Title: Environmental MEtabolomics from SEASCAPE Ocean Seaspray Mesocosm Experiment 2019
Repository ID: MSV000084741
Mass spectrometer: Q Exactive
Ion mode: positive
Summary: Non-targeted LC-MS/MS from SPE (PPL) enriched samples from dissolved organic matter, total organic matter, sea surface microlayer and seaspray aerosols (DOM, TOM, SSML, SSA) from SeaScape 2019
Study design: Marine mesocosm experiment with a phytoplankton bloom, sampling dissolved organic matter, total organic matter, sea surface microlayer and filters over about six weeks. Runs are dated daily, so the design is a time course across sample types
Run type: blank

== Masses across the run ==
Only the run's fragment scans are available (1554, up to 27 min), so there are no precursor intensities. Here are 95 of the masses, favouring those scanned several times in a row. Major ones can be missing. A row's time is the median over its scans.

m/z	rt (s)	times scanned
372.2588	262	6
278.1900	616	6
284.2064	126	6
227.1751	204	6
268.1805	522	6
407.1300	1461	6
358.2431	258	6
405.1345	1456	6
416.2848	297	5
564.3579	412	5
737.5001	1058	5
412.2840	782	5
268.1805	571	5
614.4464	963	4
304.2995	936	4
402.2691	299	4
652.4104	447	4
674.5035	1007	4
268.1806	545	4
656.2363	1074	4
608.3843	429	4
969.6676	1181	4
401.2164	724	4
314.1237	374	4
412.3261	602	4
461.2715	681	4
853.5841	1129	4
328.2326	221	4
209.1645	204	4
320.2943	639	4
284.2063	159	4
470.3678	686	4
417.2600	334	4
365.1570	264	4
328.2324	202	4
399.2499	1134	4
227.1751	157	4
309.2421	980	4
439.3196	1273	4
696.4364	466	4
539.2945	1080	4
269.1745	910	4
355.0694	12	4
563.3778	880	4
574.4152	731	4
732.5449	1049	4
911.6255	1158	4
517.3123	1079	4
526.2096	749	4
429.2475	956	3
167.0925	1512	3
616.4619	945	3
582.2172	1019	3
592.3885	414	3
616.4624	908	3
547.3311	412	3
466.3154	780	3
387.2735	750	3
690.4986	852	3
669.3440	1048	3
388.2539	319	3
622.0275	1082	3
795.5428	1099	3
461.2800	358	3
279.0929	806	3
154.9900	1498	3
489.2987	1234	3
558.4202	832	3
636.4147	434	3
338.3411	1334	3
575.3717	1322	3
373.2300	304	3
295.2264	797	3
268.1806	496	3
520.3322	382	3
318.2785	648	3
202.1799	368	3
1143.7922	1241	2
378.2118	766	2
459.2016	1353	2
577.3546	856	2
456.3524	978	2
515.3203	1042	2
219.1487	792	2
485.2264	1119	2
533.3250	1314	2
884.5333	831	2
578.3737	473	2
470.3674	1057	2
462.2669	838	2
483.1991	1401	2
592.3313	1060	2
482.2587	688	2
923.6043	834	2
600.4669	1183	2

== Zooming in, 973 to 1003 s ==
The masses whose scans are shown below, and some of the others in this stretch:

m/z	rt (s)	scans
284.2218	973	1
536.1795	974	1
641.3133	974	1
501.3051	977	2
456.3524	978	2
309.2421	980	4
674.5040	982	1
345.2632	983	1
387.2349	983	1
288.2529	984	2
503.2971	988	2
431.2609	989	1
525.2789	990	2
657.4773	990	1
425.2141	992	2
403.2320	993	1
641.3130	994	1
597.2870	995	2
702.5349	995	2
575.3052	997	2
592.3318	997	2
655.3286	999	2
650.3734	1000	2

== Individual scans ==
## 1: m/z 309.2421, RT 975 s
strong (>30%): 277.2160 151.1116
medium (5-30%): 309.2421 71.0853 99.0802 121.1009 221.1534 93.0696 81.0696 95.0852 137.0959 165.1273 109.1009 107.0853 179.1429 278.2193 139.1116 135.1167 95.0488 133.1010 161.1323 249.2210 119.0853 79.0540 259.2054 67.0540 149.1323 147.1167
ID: Probably FA 18:3;O methyl ester, C19H32O3, as [M+H]+. Confidence 0.73.
Peak formulas, by exact mass: 309.2421: precursor | 277.2160: C18H29O2+ (CH4O lost) | 259.2054: C18H27O+ | 249.2210: C17H29O+ (C2H4O2 lost) | 221.1534: C14H21O2+ (C5H12O lost) | 179.1429: C12H19O+ | 165.1273: C11H17O+ | 161.1323: C12H17+ | 151.1116: C10H15O+ | 149.1323: C11H17+ | 147.1167: C11H15+ | 139.1116: C9H15O+ | 137.0959: C9H13O+ | 135.1167: C10H15+ | 133.1010: C10H13+ | 121.1009: C9H13+ | 119.0853: C9H11+ | 109.1009: C8H13+ | 107.0853: C8H11+ | 99.0802: C6H11O+ | 95.0852: C7H11+ | 95.0488: C6H7O+ | 93.0696: C7H9+ | 81.0696: C6H9+ | 79.0540: C6H7+ | 71.0853: C5H11+ | 67.0540: C5H7+

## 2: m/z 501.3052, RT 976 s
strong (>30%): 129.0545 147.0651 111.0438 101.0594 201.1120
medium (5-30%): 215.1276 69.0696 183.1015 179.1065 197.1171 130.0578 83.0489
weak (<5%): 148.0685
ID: Best ion formula, uncertain: C26H45O9+. Confidence 0.70.
Peak formulas, by exact mass: 215.1276: C11H19O4+ | 201.1120: C10H17O4+ | 197.1171: C11H17O3+ | 183.1015: C10H15O3+ | 179.1065: C11H15O2+ | 147.0651: C6H11O4+ | 129.0545: C6H9O3+ | 111.0438: C6H7O2+ | 101.0594: C5H9O2+ | 83.0489: C5H7O+ | 69.0696: C5H9+

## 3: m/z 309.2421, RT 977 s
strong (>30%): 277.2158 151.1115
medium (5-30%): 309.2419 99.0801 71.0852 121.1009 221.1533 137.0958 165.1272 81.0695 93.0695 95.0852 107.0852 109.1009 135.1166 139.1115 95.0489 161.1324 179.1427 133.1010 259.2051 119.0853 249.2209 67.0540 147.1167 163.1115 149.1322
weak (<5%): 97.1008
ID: Probably FA 18:3;O methyl ester, C19H32O3, as [M+H]+. Confidence 0.72.
Peak formulas, by exact mass: 309.2419: precursor | 277.2158: C18H29O2+ (CH4O lost) | 259.2051: C18H27O+ | 249.2209: C17H29O+ (C2H4O2 lost) | 221.1533: C14H21O2+ (C5H12O lost) | 179.1427: C12H19O+ | 165.1272: C11H17O+ | 163.1115: C11H15O+ | 161.1324: C12H17+ | 151.1115: C10H15O+ | 149.1322: C11H17+ | 147.1167: C11H15+ | 139.1115: C9H15O+ | 137.0958: C9H13O+ | 135.1166: C10H15+ | 133.1010: C10H13+ | 121.1009: C9H13+ | 119.0853: C9H11+ | 109.1009: C8H13+ | 107.0852: C8H11+ | 99.0801: C6H11O+ | 97.1008: C7H13+ | 95.0852: C7H11+ | 95.0489: C6H7O+ | 93.0695: C7H9+ | 81.0695: C6H9+ | 71.0852: C5H11+ | 67.0540: C5H7+

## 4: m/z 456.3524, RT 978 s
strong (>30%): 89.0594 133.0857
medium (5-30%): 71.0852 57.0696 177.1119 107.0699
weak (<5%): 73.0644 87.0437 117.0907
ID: C22H50NO8+; most likely C22H46O8 as [M+NH4]+. No structure assigned. Confidence 0.99. Class: Organooxygen compounds.
Peak formulas, by exact mass: 177.1119: C8H17O4+ | 133.0857: C6H13O3+ | 117.0907: C6H13O2+ | 107.0699: C4H11O3+ | 89.0594: C4H9O2+ | 87.0437: C4H7O2+ | 73.0644: C4H9O+ | 71.0852: C5H11+ | 57.0696: C4H9+
Candidates for C22H46O8 [M+NH4]+, with the chance of each: 0.47 CCCCCCCCOCCOCCOCCOCCOCCOCCOCCO | 0.09 CCCCC(CC)COCCOCCOCCOCCOCCOCCOCCO | 0.44 not listed

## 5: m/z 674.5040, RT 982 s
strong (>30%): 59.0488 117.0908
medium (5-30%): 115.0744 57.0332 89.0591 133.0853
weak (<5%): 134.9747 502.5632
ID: PPG (11), CC(O)COC(C)COC(C)COC(C)COC(C)COC(C)COC(C)COC(C)COC(C)COC(C)COC(C)CO; C33H68O12, [M+NH4]+. No standard was run. Confidence 0.91. Class: Organooxygen compounds.
Peak formulas, by exact mass: 133.0853: C6H13O3+ | 117.0908: C6H13O2+ | 115.0744: C6H11O2+ | 89.0591: C4H9O2+ (*COC(C)CO) | 59.0488: C3H7O+ | 57.0332: C3H5O+
Candidates for C33H68O12 [M+NH4]+, with the chance of each: 0.91 PPG (11), CC(O)COC(C)COC(C)COC(C)COC(C)COC(C)COC(C)COC(C)COC(C)COC(C)COC(C)CO | 0.09 not listed

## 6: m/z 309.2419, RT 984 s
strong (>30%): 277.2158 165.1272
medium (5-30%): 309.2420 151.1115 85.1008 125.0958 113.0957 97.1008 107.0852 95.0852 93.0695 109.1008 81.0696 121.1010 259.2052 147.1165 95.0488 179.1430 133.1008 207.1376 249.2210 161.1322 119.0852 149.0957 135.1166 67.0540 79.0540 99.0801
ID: The ion is C19H33O3+. Confidence 1.00. Class: Fatty Acyls.
Peak formulas, by exact mass: 309.2420: precursor | 277.2158: C18H29O2+ (CH4O lost) | 259.2052: C18H27O+ | 249.2210: C17H29O+ (C2H4O2 lost) | 207.1376: C13H19O2+ | 179.1430: C12H19O+ | 165.1272: C11H17O+ | 161.1322: C12H17+ | 151.1115: C10H15O+ | 149.0957: C10H13O+ | 147.1165: C11H15+ | 135.1166: C10H15+ | 133.1008: C10H13+ | 125.0958: C8H13O+ | 121.1010: C9H13+ | 119.0852: C9H11+ | 113.0957: C7H13O+ | 109.1008: C8H13+ | 107.0852: C8H11+ | 99.0801: C6H11O+ | 97.1008: C7H13+ | 95.0852: C7H11+ | 95.0488: C6H7O+ | 93.0695: C7H9+ | 85.1008: C6H13+ | 81.0696: C6H9+ | 79.0540: C6H7+ | 67.0540: C5H7+

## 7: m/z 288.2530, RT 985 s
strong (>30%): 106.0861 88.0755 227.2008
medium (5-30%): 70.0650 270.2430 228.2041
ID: C16H33NO3, seen as [M+H]+. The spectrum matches Lauryl diethanolamide, CCCCCCCCCCCC(=O)N(CCO)CCO (MSI level 2). Branching and double-bond position are not determined by this spectrum. Belongs to Lipids and lipid-like molecules / Fatty Acyls.
Peak formulas, by exact mass: 270.2430: C16H32NO2+ (H2O lost) | 227.2008: C14H27O2+ (C2H7NO lost) | 106.0861: C4H12NO2+ | 88.0755: C4H10NO+ | 70.0650: C4H8N+

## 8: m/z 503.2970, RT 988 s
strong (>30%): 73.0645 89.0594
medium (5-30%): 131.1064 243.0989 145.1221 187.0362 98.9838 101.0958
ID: Best ion formula, uncertain: C22H48O10P+. Confidence 0.81. Class: Organic phosphoric acids and derivatives.
Peak formulas, by exact mass: 243.0989: C8H20O6P+ | 187.0362: C4H12O6P+ | 145.1221: C8H17O2+ | 131.1064: C7H15O2+ | 101.0958: C6H13O+ | 98.9838: H4O4P+ | 89.0594: C4H9O2+ | 73.0645: C4H9O+

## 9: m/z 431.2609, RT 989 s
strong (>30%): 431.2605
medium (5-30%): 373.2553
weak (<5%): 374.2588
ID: C20H40NaO8+; most likely C20H40O8 as [M+Na]+. No structure assigned. Confidence 0.94. Class: Carboxylic acids and derivatives.
Peak formulas, by exact mass: 431.2605: precursor | 373.2553: C18H38NaO6+ (C2H2O2 lost)
Candidates for C20H40O8 [M+Na]+, with the chance of each: 0.46 CCCCCCCCOCCOCCOCCOCCOCCOCC(=O)O | 0.54 not listed

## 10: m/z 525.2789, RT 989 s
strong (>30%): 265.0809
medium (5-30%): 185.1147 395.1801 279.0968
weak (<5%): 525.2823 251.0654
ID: C22H47NaO10P+; most likely C22H47O10P as [M+Na]+. No structure assigned. Confidence 0.81.
Peak formulas, by exact mass: 525.2823: precursor | 395.1801: C15H33NaO8P+ | 279.0968: C9H21NaO6P+ | 265.0809: C8H19NaO6P+ | 251.0654: C7H17NaO6P+ | 185.1147: C8H18NaO3+
Candidates for C22H47O10P [M+Na]+, with the chance of each: 0.19 CCCCOCCOCCOP(=O)(OCCOCCOCCC)OCCOCCOCCC (in silico) | 0.81 not listed

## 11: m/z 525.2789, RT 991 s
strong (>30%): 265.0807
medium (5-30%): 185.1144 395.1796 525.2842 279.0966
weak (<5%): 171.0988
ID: C22H47NaO10P+; most likely C22H47O10P as [M+Na]+. No structure assigned. Confidence 0.81.
Peak formulas, by exact mass: 525.2842: precursor | 395.1796: C15H33NaO8P+ | 279.0966: C9H21NaO6P+ | 265.0807: C8H19NaO6P+ | 185.1144: C8H18NaO3+ | 171.0988: C7H16NaO3+
Candidates for C22H47O10P [M+Na]+, with the chance of each: 0.19 CCCCOCCOCCOP(=O)(OCCOCCOCCC)OCCOCCOCCC (in silico) | 0.81 not listed

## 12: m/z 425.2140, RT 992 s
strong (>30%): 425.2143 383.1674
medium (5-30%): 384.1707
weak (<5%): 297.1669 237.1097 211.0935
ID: C20H34NaO8+; most likely C20H34O8 as [M+Na]+. No structure assigned. Confidence 1.00.
Peak formulas, by exact mass: 425.2143: precursor | 383.1674: C17H28NaO8+ (C3H6 lost) | 297.1669: C14H26NaO5+ | 237.1097: C11H18NaO4+ | 211.0935: C9H16NaO4+

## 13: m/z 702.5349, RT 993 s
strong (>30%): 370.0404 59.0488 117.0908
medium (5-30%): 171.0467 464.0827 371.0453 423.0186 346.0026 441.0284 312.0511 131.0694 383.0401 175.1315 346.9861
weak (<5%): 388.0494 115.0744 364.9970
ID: Small ions: 117.0908 C6H13O2+, 59.0488 C3H7O+.

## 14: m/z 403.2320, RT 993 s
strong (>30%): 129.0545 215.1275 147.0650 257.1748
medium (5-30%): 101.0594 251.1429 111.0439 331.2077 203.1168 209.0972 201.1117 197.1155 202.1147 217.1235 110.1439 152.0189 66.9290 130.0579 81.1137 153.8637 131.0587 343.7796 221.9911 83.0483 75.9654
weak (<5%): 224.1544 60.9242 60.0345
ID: Elutes with scan 12, and together they fit one molecule, C20H34O8, as [M+Na]+ there and [M+H]+ here. So this ion is probably C20H35O8+.
Peak formulas, by exact mass: 257.1748: C14H25O4+ | 215.1275: C11H19O4+ | 201.1117: C10H17O4+ | 147.0650: C6H11O4+ | 129.0545: C6H9O3+ | 111.0439: C6H7O2+ | 101.0594: C5H9O2+ | 83.0483: C5H7O+

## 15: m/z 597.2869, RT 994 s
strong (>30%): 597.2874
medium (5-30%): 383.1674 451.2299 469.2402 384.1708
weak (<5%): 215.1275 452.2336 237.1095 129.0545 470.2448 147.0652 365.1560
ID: C28H46NaO12+; most likely C28H46O12 as [M+Na]+. No structure assigned. Confidence 0.99. Class: Carboxylic acids and derivatives.
Peak formulas, by exact mass: 597.2874: precursor | 469.2402: C22H38NaO9+ | 451.2299: C22H36NaO8+ | 383.1674: C17H28NaO8+ | 365.1560: C17H26NaO7+ | 237.1095: C11H18NaO4+ | 215.1275: C11H19O4+ | 147.0652: C6H11O4+ | 129.0545: C6H9O3+
Candidates for C28H46O12 [M+Na]+, with the chance of each: 0.14 CC(C)(COC(=O)CCCCC(=O)O)COC(=O)CCCCC(=O)OCC(C)(C)COC(=O)CCCCC(=O)O (in silico) | 0.04 CCC(COC(=O)CCCCC(=O)O)COC(=O)CCCCC(=O)OCC(CC)COC(=O)CCCCC(=O)O (in silico) | 0.82 not listed

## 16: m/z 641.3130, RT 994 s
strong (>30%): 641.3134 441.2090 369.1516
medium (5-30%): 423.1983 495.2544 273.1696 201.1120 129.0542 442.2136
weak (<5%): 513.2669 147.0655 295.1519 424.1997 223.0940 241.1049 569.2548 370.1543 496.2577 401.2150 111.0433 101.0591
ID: C30H50NaO13+; most likely C30H50O13 as [M+Na]+. No structure assigned. Confidence 0.96.
Peak formulas, by exact mass: 641.3134: precursor | 569.2548: C26H42NaO12+ (C4H8O lost) | 495.2544: C24H40NaO9+ | 441.2090: C20H34NaO9+ | 423.1983: C20H32NaO8+ | 369.1516: C16H26NaO8+ | 295.1519: C14H24NaO5+ | 273.1696: C14H25O5+ | 241.1049: C10H18NaO5+ | 223.0940: C10H16NaO4+ | 201.1120: C10H17O4+ | 147.0655: C6H11O4+ | 129.0542: C6H9O3+ | 111.0433: C6H7O2+ | 101.0591: C5H9O2+

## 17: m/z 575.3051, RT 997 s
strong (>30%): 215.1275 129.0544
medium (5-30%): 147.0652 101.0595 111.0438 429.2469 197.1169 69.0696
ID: Appears at about the same time as scan 15, and together they fit one molecule, C28H46O12, as [M+Na]+ there and [M+H]+ here. That would make the ion C28H47O12+.
Peak formulas, by exact mass: 429.2469: C22H37O8+ | 215.1275: C11H19O4+ | 197.1169: C11H17O3+ | 147.0652: C6H11O4+ | 129.0544: C6H9O3+ | 111.0438: C6H7O2+ | 101.0595: C5H9O2+ | 69.0696: C5H9+

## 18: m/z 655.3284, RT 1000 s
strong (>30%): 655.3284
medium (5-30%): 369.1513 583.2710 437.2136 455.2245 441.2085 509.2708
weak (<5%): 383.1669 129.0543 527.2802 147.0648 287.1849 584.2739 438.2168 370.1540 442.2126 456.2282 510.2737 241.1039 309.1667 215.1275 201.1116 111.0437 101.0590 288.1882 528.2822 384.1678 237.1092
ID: C31H52NaO13+; most likely C31H52O13 as [M+Na]+. No structure assigned. Confidence 0.93.
Peak formulas, by exact mass: 655.3284: precursor | 583.2710: C27H44NaO12+ (C4H8O lost) | 527.2802: C25H44NaO10+ | 509.2708: C25H42NaO9+ | 455.2245: C21H36NaO9+ | 441.2085: C20H34NaO9+ | 437.2136: C21H34NaO8+ | 383.1669: C17H28NaO8+ | 369.1513: C16H26NaO8+ | 309.1667: C15H26NaO5+ | 287.1849: C15H27O5+ | 241.1039: C10H18NaO5+ | 237.1092: C11H18NaO4+ | 215.1275: C11H19O4+ | 201.1116: C10H17O4+ | 147.0648: C6H11O4+ | 129.0543: C6H9O3+ | 111.0437: C6H7O2+ | 101.0590: C5H9O2+

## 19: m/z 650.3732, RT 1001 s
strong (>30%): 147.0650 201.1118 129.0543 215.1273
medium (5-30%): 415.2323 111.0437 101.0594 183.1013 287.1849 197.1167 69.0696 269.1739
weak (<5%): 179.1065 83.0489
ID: Appears at about the same time as scan 18, and the two masses fit one molecule, C31H52O13, as [M+Na]+ there and [M+NH4]+ here. That would make the ion C31H56NO13+.
Peak formulas, by exact mass: 415.2323: C21H35O8+ | 287.1849: C15H27O5+ | 269.1739: C15H25O4+ | 215.1273: C11H19O4+ | 201.1118: C10H17O4+ | 197.1167: C11H17O3+ | 183.1013: C10H15O3+ | 179.1065: C11H15O2+ | 147.0650: C6H11O4+ | 129.0543: C6H9O3+ | 111.0437: C6H7O2+ | 101.0594: C5H9O2+ | 83.0489: C5H7O+ | 69.0696: C5H9+

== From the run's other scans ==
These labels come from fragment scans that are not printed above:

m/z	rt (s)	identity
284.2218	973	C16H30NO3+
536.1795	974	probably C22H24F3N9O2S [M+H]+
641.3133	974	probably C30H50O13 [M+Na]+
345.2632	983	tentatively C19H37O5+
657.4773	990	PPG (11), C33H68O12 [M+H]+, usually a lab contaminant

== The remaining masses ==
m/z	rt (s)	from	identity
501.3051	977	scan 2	tentatively C26H45O9+
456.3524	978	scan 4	probably C22H46O8 [M+NH4]+
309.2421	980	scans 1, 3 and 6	likely FA 18:3;O methyl ester, C19H32O3 [M+H]+
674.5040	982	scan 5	PPG (11), C33H68O12 [M+NH4]+, usually a lab contaminant
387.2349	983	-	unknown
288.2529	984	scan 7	putatively Lauryl diethanolamide or an isomer, C16H33NO3 [M+H]+, usually a lab contaminant
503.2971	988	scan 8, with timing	probably [M+H]+ of the molecule that gives 525.2789 (C22H47O10P)
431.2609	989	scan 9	probably C20H40O8 [M+Na]+
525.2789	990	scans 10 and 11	probably C22H47O10P [M+Na]+
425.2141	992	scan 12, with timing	probably [M+Na]+ of the molecule that gives 403.2320 (C20H34O8)
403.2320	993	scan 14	probably C20H34O8 [M+H]+
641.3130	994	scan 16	probably C30H50O13 [M+Na]+
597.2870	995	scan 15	probably C28H46O12 [M+Na]+
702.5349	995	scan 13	unknown
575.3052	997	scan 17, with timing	probably [M+H]+ of the molecule that gives 597.2870 (C28H46O12)
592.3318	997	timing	probably [M+NH4]+ of the molecule that gives 597.2870 (C28H46O12)
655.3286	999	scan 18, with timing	probably [M+Na]+ of the molecule that gives 650.3734 (C31H52O13)
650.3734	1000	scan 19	probably C31H52O13 [M+NH4]+

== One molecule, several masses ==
- At 990 s, 2 masses probably come from one molecule, C22H47O10P: 525.2789 [M+Na]+ and 503.2971 [M+H]+.
- At 993 s, 2 masses probably come from one molecule, C20H34O8: 403.2320 [M+H]+ and 425.2141 [M+Na]+.
- At 995 s, 3 masses probably come from one molecule, C28H46O12: 597.2870 [M+Na]+, 575.3052 [M+H]+ and 592.3318 [M+NH4]+.
- At 1000 s, 2 masses probably come from one molecule, C31H52O13: 650.3734 [M+NH4]+ and 655.3286 [M+Na]+.